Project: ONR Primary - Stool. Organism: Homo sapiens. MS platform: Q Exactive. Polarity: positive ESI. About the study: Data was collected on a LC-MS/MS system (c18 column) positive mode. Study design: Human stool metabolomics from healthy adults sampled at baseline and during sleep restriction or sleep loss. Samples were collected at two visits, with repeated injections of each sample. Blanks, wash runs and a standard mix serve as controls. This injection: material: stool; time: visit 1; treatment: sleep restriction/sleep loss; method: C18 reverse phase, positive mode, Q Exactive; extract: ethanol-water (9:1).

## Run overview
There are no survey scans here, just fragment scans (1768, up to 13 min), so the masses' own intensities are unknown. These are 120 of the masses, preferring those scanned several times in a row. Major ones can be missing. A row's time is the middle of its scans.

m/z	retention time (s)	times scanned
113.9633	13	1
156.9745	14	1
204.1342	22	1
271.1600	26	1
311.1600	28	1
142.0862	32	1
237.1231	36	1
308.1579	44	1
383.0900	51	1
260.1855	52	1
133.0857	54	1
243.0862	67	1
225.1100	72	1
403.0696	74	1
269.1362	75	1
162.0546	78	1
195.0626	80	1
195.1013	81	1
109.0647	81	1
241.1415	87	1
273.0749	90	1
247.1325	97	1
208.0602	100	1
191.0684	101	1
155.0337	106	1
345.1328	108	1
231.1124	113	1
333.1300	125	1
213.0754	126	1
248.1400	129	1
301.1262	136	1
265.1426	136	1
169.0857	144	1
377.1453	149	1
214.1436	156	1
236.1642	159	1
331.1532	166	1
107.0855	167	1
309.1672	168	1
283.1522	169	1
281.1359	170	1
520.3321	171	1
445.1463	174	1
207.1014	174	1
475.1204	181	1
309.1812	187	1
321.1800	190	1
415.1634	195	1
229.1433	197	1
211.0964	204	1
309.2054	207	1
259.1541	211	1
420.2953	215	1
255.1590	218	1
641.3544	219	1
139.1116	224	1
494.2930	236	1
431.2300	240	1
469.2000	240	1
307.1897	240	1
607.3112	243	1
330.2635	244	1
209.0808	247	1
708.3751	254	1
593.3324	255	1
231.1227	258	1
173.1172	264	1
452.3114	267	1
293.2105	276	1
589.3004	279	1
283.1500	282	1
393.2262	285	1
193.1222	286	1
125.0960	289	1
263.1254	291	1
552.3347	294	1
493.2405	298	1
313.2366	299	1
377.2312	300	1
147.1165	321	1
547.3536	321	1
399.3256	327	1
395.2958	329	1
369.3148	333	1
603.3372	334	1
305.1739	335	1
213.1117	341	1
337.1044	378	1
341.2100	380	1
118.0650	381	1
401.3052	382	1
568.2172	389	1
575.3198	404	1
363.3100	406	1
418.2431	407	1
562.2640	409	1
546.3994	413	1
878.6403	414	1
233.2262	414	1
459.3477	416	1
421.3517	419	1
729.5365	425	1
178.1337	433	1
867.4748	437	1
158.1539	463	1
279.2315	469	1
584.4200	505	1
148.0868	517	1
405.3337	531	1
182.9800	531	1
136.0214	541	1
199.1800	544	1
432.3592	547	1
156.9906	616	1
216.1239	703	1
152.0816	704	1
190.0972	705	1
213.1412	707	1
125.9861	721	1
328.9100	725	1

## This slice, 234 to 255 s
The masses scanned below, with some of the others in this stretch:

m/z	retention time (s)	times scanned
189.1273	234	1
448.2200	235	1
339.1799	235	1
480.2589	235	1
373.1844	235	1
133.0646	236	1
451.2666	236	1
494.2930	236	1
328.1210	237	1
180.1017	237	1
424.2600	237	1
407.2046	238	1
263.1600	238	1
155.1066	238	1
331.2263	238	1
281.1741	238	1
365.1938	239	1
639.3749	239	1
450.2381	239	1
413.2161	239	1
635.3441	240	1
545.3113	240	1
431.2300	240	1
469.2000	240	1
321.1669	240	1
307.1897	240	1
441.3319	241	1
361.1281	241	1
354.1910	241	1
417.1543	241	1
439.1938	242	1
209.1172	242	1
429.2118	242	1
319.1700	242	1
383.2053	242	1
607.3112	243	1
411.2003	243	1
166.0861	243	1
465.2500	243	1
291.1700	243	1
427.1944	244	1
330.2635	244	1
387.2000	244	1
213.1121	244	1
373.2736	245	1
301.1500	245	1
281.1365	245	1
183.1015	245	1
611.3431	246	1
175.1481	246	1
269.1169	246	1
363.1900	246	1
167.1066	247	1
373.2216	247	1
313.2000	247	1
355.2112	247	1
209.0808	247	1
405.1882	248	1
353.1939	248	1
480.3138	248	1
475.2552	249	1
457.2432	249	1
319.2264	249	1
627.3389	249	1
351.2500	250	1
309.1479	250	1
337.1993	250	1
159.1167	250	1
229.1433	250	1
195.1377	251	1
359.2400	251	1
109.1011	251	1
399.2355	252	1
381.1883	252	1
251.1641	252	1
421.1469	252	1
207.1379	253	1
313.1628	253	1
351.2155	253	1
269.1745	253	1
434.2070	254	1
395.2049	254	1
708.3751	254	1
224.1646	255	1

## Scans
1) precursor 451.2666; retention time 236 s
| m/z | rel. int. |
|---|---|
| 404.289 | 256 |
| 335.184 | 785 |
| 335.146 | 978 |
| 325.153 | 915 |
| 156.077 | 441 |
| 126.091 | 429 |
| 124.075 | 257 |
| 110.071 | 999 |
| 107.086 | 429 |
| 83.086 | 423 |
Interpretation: Small ions: 156.077 C6H10N3O2+, 126.091 C7H12NO+, 110.071 C5H8N3+, 107.086 C8H11+, 83.086 C6H11+. Commonly read as 110.071 (histidine immonium), though other structures fit. No confident formula. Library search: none.

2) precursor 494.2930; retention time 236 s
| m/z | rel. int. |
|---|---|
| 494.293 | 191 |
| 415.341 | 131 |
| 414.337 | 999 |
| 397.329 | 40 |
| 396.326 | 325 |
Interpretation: Losses from the precursor: SO3 to 414.337. Ion C27H44NO5S+, likely [M+H]+ of C27H43NO5S; structure open.

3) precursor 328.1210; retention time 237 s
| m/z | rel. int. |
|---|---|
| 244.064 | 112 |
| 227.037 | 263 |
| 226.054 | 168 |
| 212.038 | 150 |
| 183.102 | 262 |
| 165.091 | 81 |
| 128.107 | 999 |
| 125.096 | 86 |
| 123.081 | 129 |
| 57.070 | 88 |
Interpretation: Ion C15H22NO5S+, likely [M+H]+ of C15H21NO5S; structure open.

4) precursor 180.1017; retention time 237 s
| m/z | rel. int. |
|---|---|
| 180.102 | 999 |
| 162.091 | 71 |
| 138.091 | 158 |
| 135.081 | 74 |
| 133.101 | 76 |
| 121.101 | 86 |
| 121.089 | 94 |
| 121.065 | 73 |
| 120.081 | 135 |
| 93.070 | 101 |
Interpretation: Assigned ions: 138.091 C8H12NO+, 135.081 C9H11O+, 121.101 C9H13+, 121.065 C8H9O+, 120.081 C8H10N+, 93.070 C7H9+. The ion is C10H14NO2+.

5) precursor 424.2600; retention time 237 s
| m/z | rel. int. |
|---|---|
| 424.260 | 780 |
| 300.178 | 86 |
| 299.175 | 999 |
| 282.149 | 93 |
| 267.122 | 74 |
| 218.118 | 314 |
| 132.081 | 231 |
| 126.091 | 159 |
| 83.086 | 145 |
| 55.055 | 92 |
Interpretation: Fragments: 299.175 C18H23N2O2+, 282.149 C18H20NO2+, 218.118 C13H16NO2+, 132.081 C9H10N+, 126.091 C7H12NO+, 83.086 C6H11+. Ion formula probably C25H34N3O3+.

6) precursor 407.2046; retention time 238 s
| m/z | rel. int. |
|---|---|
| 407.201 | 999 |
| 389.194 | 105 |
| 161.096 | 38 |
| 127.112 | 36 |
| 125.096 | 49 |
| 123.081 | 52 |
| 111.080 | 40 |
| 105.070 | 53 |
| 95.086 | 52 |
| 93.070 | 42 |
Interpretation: Losses from the precursor: H2O to 389.194. Small ions: 125.096 C8H13O+, 123.081 C8H11O+, 105.070 C8H9+, 95.086 C7H11+, 93.070 C7H9+. Formula candidates: C20H32NaO7+, score 0.13. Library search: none.

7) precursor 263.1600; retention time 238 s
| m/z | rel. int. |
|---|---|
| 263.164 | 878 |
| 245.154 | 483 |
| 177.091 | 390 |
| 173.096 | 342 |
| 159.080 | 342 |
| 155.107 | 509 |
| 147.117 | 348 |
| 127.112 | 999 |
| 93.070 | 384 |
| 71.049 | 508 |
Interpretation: Small ions: 155.107 C9H15O2+, 127.112 C8H15O+, 93.070 C7H9+, 71.049 C4H7O+. Formula candidates: C11H23N2O5+, score 0.17. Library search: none.

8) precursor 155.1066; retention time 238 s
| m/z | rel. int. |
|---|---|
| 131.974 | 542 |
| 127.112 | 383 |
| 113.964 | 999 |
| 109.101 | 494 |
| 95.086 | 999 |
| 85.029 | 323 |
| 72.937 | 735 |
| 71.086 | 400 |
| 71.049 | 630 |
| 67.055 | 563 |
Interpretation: Losses from the precursor: CO to 127.112, CH2O2 to 109.101, C2H4O2 to 95.086. Fragments: 95.086 C7H11+, 71.049 C4H7O+. The ion is C9H15O2+.
Structure candidates, most likely first: 5-pentyl-3H-furan-2-one, CCCCCC1=CCC(=O)O1 as [M+H]+, p=0.10 | 4-oxononanoic acid, CCCCCC(=O)CCC(=O)O as [M+H-H2O]+, p=0.06 | something else, p=0.84

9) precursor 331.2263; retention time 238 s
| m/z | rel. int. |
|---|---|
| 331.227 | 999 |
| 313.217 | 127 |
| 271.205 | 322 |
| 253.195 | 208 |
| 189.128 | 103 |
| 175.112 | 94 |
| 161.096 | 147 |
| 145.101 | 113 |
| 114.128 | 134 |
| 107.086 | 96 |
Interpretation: Fragment formulas: 271.205 C19H27O+, 253.195 C19H25+, 161.096 C11H13O+. The ion is C21H31O3+.
Structure candidates for C21H30O3 [M+H]+, most likely first: CC(=O)OC1CCC2(C)C(CCC3C4=CCC(=O)C4(C)CCC32)C1, p=0.10 | CC(=O)OC1CCC2(C)C(CCC3C4=CC(=O)CC4(C)CCC32)C1, p=0.07 | CC(=O)OC1CCC2(C)C(CCC3C4CCC(=O)C(C)=C4CC32)C1, p=0.05 | CC(=O)OC1CCC2(C)C3=CC(=O)C4(C)CCCC4C3CCC2C1, p=0.04 | something else, p=0.74

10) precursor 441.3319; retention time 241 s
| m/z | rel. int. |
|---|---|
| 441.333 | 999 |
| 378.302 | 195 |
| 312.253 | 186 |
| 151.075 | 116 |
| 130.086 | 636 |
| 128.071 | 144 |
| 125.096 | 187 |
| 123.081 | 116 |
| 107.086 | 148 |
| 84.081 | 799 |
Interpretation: Assigned product ions: 130.086 C6H12NO2+, 84.081 C5H10N+. Ion C24H45N2O5+, likely [M+H]+ of C24H44N2O5; structure open.

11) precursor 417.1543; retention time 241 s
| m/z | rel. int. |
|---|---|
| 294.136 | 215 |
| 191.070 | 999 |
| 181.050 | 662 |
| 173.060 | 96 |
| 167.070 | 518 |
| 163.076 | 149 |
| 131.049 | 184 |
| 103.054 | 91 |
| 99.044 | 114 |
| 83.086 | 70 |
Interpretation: Fragment formulas: 191.070 C11H11O3+, 181.050 C9H9O4+, 167.070 C9H11O3+, 163.076 C10H11O2+, 131.049 C9H7O+, 99.044 C5H7O2+. The ion is C22H25O8+.

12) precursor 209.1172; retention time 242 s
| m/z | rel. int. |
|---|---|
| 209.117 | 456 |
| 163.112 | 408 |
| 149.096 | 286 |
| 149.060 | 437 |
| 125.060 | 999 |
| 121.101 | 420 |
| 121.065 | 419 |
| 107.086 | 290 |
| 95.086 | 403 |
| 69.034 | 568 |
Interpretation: Fragments: 149.060 C9H9O2+, 125.060 C7H9O2+, 121.101 C9H13+, 69.034 C4H5O+. The ion is C12H17O3+.

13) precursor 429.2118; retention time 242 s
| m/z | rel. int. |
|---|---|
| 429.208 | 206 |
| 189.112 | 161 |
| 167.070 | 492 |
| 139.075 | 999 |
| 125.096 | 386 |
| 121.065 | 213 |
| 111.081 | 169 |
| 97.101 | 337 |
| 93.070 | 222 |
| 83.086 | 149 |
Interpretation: The ion is C21H33O9+.

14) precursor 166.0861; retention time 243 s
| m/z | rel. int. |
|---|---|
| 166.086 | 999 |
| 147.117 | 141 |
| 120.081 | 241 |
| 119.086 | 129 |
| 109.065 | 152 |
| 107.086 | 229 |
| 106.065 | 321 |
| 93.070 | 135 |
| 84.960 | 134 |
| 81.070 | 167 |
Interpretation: Ion C9H12NO2+, likely [M+H]+ of C9H11NO2; structure open.
Structure candidates for C9H11NO2 [M+H]+, most likely first: 3-(4-Aminophenyl)propionic acid, Nc1ccc(CCC(=O)O)cc1, p=0.10 | something else, p=0.90

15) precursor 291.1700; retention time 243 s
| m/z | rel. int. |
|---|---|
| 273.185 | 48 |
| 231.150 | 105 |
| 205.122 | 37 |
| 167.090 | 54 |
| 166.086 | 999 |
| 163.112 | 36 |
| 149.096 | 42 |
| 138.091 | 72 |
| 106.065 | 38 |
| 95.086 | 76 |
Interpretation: Ion C16H23N2O3+, likely [M+H]+ of C16H22N2O3; structure open.
Structure candidates for C16H22N2O3 [M+H]+, most likely first: CCC1=C(C)C(Cc2[nH]cc(CCC(=O)O)c2C)NC1=O, p=0.23 | CCC1=C(C)C(=O)NC1Cc1[nH]cc(CCC(=O)O)c1C, p=0.21 | something else, p=0.56

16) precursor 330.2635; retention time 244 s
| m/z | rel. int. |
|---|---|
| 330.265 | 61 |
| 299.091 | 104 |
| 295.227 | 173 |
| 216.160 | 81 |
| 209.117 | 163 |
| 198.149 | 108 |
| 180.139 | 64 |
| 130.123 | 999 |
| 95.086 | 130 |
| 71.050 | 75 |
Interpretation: Peaks explained: 295.227 C18H31O3+, 130.123 C7H16NO+, 95.086 C7H11+. The ion is C18H36NO4+.

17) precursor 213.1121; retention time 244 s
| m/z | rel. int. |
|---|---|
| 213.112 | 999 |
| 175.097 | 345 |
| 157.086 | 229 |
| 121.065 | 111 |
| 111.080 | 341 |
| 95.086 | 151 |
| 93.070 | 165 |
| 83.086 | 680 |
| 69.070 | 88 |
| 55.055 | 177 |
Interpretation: The ion is C11H17O4+.

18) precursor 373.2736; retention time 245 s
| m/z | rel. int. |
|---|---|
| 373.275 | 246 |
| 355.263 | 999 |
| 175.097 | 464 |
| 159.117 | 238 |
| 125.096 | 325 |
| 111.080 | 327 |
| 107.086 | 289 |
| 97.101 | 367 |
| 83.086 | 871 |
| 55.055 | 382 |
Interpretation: The ion is C24H37O3+.

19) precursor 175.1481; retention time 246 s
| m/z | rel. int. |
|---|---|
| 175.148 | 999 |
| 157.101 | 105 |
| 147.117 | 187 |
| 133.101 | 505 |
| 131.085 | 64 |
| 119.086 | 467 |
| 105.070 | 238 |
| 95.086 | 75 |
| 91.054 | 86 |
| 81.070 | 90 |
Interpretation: The ion is C13H19+.
Structure candidates for C13H20O [M+H-H2O]+, most likely first: 2,5,5-trimethyl-1,3,6,7-tetrahydronaphthalen-2-ol, CC1(O)CC=C2C(=CCCC2(C)C)C1, p=0.12 | CC1=CC2=CC(O)CC(C)(C)C2CC1 (in silico), p=0.03 | something else, p=0.85

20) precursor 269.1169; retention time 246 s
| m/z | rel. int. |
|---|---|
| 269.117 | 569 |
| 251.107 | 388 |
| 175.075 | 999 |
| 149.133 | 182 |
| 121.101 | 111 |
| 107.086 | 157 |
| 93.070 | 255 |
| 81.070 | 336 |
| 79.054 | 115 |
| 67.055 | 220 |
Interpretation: Assigned product ions: 251.107 C17H15O2+, 175.075 C11H11O2+, 93.070 C7H9+, 81.070 C6H9+. The ion is C17H17O3+.

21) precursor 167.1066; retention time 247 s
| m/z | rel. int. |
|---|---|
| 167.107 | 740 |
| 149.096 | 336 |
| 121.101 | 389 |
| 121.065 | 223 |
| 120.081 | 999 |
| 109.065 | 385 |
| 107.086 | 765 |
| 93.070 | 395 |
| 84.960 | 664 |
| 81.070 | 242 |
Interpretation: Losses from the precursor: H2O to 149.096, CH2O2 to 121.101, C2H6O to 121.065, C2H4O2 to 107.086. Small ions: 121.101 C9H13+, 120.081 C8H10N+, 109.065 C7H9O+, 107.086 C8H11+, 93.070 C7H9+. Commonly read as 120.081 (phenylalanine immonium), though other structures fit. No confident formula. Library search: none.

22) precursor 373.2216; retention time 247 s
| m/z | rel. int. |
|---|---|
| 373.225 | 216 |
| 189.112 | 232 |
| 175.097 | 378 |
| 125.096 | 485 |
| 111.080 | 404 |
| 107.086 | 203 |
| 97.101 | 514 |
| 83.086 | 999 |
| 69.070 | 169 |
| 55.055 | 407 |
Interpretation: Assigned product ions: 97.101 C7H13+, 83.086 C6H11+. Ion formula probably C19H33O7+.

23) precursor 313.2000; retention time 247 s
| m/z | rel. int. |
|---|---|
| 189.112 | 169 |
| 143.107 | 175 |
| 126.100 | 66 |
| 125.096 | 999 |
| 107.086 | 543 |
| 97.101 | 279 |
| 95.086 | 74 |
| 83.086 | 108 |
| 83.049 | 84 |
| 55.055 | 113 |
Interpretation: Ion formula probably C17H29O5+.

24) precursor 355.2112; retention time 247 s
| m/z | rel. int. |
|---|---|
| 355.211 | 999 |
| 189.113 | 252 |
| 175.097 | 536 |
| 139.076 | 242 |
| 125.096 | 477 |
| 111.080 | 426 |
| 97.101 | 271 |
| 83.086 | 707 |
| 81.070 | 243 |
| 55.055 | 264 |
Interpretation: Fragment formulas: 175.097 C8H15O4+, 125.096 C8H13O+, 111.080 C7H11O+, 97.101 C7H13+, 83.086 C6H11+, 55.055 C4H7+. Ion formula probably C19H31O6+.

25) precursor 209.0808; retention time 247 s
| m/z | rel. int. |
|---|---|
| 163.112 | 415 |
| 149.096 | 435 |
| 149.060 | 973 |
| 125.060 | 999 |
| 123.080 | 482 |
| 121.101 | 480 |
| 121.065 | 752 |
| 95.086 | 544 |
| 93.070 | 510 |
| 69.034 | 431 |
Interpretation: Assigned product ions: 149.060 C9H9O2+, 125.060 C7H9O2+. The ion is C11H13O4+.

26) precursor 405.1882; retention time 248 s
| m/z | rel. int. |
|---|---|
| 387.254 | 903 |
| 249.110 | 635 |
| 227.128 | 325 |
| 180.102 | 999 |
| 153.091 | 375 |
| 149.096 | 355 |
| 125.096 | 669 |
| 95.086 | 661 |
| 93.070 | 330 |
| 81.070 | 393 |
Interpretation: Small ions: 149.096 C10H13O+, 125.096 C8H13O+, 95.086 C7H11+, 93.070 C7H9+, 81.070 C6H9+. No confident formula. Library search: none.

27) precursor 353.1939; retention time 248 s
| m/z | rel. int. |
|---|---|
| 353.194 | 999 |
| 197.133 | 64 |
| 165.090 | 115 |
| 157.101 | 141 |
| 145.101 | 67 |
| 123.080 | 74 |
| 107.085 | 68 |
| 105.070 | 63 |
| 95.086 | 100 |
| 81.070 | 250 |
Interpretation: Small ions: 157.101 C12H13+, 145.101 C11H13+, 107.085 C8H11+, 95.086 C7H11+, 81.070 C6H9+. No confident formula. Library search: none.

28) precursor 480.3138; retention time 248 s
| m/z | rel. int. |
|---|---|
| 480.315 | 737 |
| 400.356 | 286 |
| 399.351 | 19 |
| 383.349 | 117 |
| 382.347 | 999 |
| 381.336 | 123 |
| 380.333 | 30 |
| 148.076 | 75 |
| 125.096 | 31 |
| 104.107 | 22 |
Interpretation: Assigned ions: 400.356 C27H46NO+, 382.347 C27H44N+, 381.336 C24H45O3+, 148.076 C9H10NO+. Ion C27H46NO4S+, likely [M+H]+ of C27H45NO4S; structure open.

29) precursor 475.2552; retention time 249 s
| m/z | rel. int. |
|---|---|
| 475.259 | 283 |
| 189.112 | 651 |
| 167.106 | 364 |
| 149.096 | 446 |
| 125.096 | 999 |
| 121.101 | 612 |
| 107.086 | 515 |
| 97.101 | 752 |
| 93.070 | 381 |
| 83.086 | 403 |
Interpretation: Small ions: 149.096 C10H13O+, 125.096 C8H13O+, 121.101 C9H13+, 107.086 C8H11+, 97.101 C7H13+. No confident formula. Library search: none.

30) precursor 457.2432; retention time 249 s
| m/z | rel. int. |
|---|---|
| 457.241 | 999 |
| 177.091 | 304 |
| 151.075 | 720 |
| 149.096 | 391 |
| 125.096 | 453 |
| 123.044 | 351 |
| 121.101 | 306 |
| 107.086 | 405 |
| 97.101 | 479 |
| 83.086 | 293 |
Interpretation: Ion formula probably C23H37O9+.

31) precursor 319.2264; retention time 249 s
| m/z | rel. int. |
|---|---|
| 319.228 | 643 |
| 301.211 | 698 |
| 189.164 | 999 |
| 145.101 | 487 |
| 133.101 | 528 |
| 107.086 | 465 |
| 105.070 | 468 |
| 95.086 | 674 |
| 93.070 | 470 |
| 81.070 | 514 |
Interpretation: Peaks explained: 189.164 C14H21+, 145.101 C11H13+, 133.101 C10H13+, 95.086 C7H11+, 93.070 C7H9+, 81.070 C6H9+. The ion is C20H31O3+.

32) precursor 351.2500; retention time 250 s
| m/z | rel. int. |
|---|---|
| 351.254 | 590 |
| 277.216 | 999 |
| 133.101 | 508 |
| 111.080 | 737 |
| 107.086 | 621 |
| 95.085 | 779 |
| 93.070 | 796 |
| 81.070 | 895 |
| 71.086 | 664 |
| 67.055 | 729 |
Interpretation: Small ions: 111.080 C7H11O+, 95.085 C7H11+, 93.070 C7H9+, 81.070 C6H9+, 67.055 C5H7+. Formula candidates: C19H36NaO4+, score 0.13. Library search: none.

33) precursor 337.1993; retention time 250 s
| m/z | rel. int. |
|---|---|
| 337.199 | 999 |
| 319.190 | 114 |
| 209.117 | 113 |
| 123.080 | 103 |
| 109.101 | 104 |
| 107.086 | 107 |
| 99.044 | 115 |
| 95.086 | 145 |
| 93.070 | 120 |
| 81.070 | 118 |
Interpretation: Losses from the precursor: H2O to 319.190. Small ions: 107.086 C8H11+, 99.044 C5H7O2+, 95.086 C7H11+, 93.070 C7H9+, 81.070 C6H9+. No confident formula. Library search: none.

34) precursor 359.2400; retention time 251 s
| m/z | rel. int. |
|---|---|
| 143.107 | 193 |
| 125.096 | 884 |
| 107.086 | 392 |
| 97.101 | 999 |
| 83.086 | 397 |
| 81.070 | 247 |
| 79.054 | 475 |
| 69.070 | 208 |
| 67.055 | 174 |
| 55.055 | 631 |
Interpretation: Small ions: 125.096 C8H13O+, 97.101 C7H13+, 83.086 C6H11+, 79.054 C6H7+, 55.055 C4H7+. Formula candidates: C17H36NaO6+, score 0.14. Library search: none.

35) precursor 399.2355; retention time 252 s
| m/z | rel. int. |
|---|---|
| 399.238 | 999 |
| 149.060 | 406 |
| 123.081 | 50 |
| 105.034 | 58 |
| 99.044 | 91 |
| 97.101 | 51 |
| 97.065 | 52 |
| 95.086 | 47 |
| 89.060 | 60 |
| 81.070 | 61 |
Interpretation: Small ions: 99.044 C5H7O2+, 97.101 C7H13+, 97.065 C6H9O+, 89.060 C4H9O2+, 81.070 C6H9+. No confident formula. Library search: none.

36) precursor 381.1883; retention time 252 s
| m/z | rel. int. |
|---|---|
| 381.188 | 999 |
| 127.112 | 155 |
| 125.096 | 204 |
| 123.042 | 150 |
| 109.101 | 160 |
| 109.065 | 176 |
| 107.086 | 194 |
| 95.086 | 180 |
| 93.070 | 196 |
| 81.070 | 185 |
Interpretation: Ion formula probably C18H30NaO7+. Another ion of the same compound would help confirm this.

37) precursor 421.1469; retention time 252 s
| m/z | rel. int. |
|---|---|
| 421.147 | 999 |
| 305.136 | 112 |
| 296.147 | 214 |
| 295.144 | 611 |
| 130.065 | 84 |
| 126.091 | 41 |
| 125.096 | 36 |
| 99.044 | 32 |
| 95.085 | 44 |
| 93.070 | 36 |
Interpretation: Small ions: 130.065 C9H8N+, 126.091 C7H12NO+, 99.044 C5H7O2+, 95.085 C7H11+, 93.070 C7H9+. No confident formula. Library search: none.

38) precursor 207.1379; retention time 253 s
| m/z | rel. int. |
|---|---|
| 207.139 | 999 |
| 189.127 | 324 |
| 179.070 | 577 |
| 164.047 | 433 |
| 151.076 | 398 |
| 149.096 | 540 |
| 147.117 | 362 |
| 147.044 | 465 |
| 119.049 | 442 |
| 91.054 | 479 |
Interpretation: Losses from the precursor: H2O to 189.127, C4H8 to 151.076, C2H4O2 to 147.117. Assigned product ions: 149.096 C10H13O+, 91.054 C7H7+. The ion is C13H19O2+.

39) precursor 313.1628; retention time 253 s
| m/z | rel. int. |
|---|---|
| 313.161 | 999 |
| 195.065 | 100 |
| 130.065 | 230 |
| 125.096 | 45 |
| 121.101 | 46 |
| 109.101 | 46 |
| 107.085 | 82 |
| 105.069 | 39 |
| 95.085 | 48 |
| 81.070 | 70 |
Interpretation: Ion formula probably C14H26NaO6+. The call may need more than this one scan.

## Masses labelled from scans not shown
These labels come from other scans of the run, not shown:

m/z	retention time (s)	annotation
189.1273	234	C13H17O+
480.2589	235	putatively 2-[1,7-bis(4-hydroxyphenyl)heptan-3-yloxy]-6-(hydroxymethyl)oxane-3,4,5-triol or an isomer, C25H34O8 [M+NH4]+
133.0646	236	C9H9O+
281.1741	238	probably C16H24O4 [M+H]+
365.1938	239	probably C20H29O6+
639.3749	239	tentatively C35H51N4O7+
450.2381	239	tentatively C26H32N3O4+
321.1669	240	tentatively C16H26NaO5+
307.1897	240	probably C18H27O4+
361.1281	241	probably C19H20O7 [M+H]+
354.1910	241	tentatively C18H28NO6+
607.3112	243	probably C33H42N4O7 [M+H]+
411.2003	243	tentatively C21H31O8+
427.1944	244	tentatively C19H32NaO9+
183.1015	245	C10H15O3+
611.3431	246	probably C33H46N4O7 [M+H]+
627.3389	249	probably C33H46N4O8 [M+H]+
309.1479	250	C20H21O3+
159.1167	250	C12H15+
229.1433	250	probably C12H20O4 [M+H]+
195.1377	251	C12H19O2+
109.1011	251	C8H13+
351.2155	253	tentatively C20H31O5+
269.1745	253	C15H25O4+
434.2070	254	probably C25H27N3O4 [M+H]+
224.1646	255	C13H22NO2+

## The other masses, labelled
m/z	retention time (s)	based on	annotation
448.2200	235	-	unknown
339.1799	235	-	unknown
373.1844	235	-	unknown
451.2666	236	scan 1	unknown
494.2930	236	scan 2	probably C27H43NO5S [M+H]+
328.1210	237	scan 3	probably C15H21NO5S [M+H]+
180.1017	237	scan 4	C10H14NO2+
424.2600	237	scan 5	tentatively C25H34N3O3+
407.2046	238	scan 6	unknown
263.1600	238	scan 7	unknown
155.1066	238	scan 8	C9H15O2+
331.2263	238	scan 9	C21H31O3+
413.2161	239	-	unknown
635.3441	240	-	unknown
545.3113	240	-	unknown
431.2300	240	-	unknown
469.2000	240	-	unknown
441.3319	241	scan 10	probably C24H44N2O5 [M+H]+
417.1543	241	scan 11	C22H25O8+
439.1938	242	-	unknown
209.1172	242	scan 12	C12H17O3+
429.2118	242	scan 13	C21H33O9+
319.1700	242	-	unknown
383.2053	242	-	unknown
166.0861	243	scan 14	probably C9H11NO2 [M+H]+
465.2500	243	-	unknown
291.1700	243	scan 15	probably C16H22N2O3 [M+H]+
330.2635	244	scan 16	C18H36NO4+
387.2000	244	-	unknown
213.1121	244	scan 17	C11H17O4+
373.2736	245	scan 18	C24H37O3+
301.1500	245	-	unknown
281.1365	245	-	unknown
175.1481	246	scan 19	C13H19+
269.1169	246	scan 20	C17H17O3+
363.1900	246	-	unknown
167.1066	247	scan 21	unknown
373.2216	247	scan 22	tentatively C19H33O7+
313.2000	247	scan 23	tentatively C17H29O5+
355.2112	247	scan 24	tentatively C19H31O6+
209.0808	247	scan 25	C11H13O4+
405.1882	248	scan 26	unknown
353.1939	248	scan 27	unknown
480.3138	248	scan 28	probably C27H45NO4S [M+H]+
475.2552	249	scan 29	unknown
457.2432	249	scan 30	tentatively C23H37O9+
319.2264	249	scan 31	C20H31O3+
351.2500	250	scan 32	unknown
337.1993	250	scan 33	unknown
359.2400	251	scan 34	unknown
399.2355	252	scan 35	unknown
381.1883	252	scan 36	tentatively C18H30NaO7+
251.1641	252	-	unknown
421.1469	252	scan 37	unknown
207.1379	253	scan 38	C13H19O2+
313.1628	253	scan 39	tentatively C14H26NaO6+
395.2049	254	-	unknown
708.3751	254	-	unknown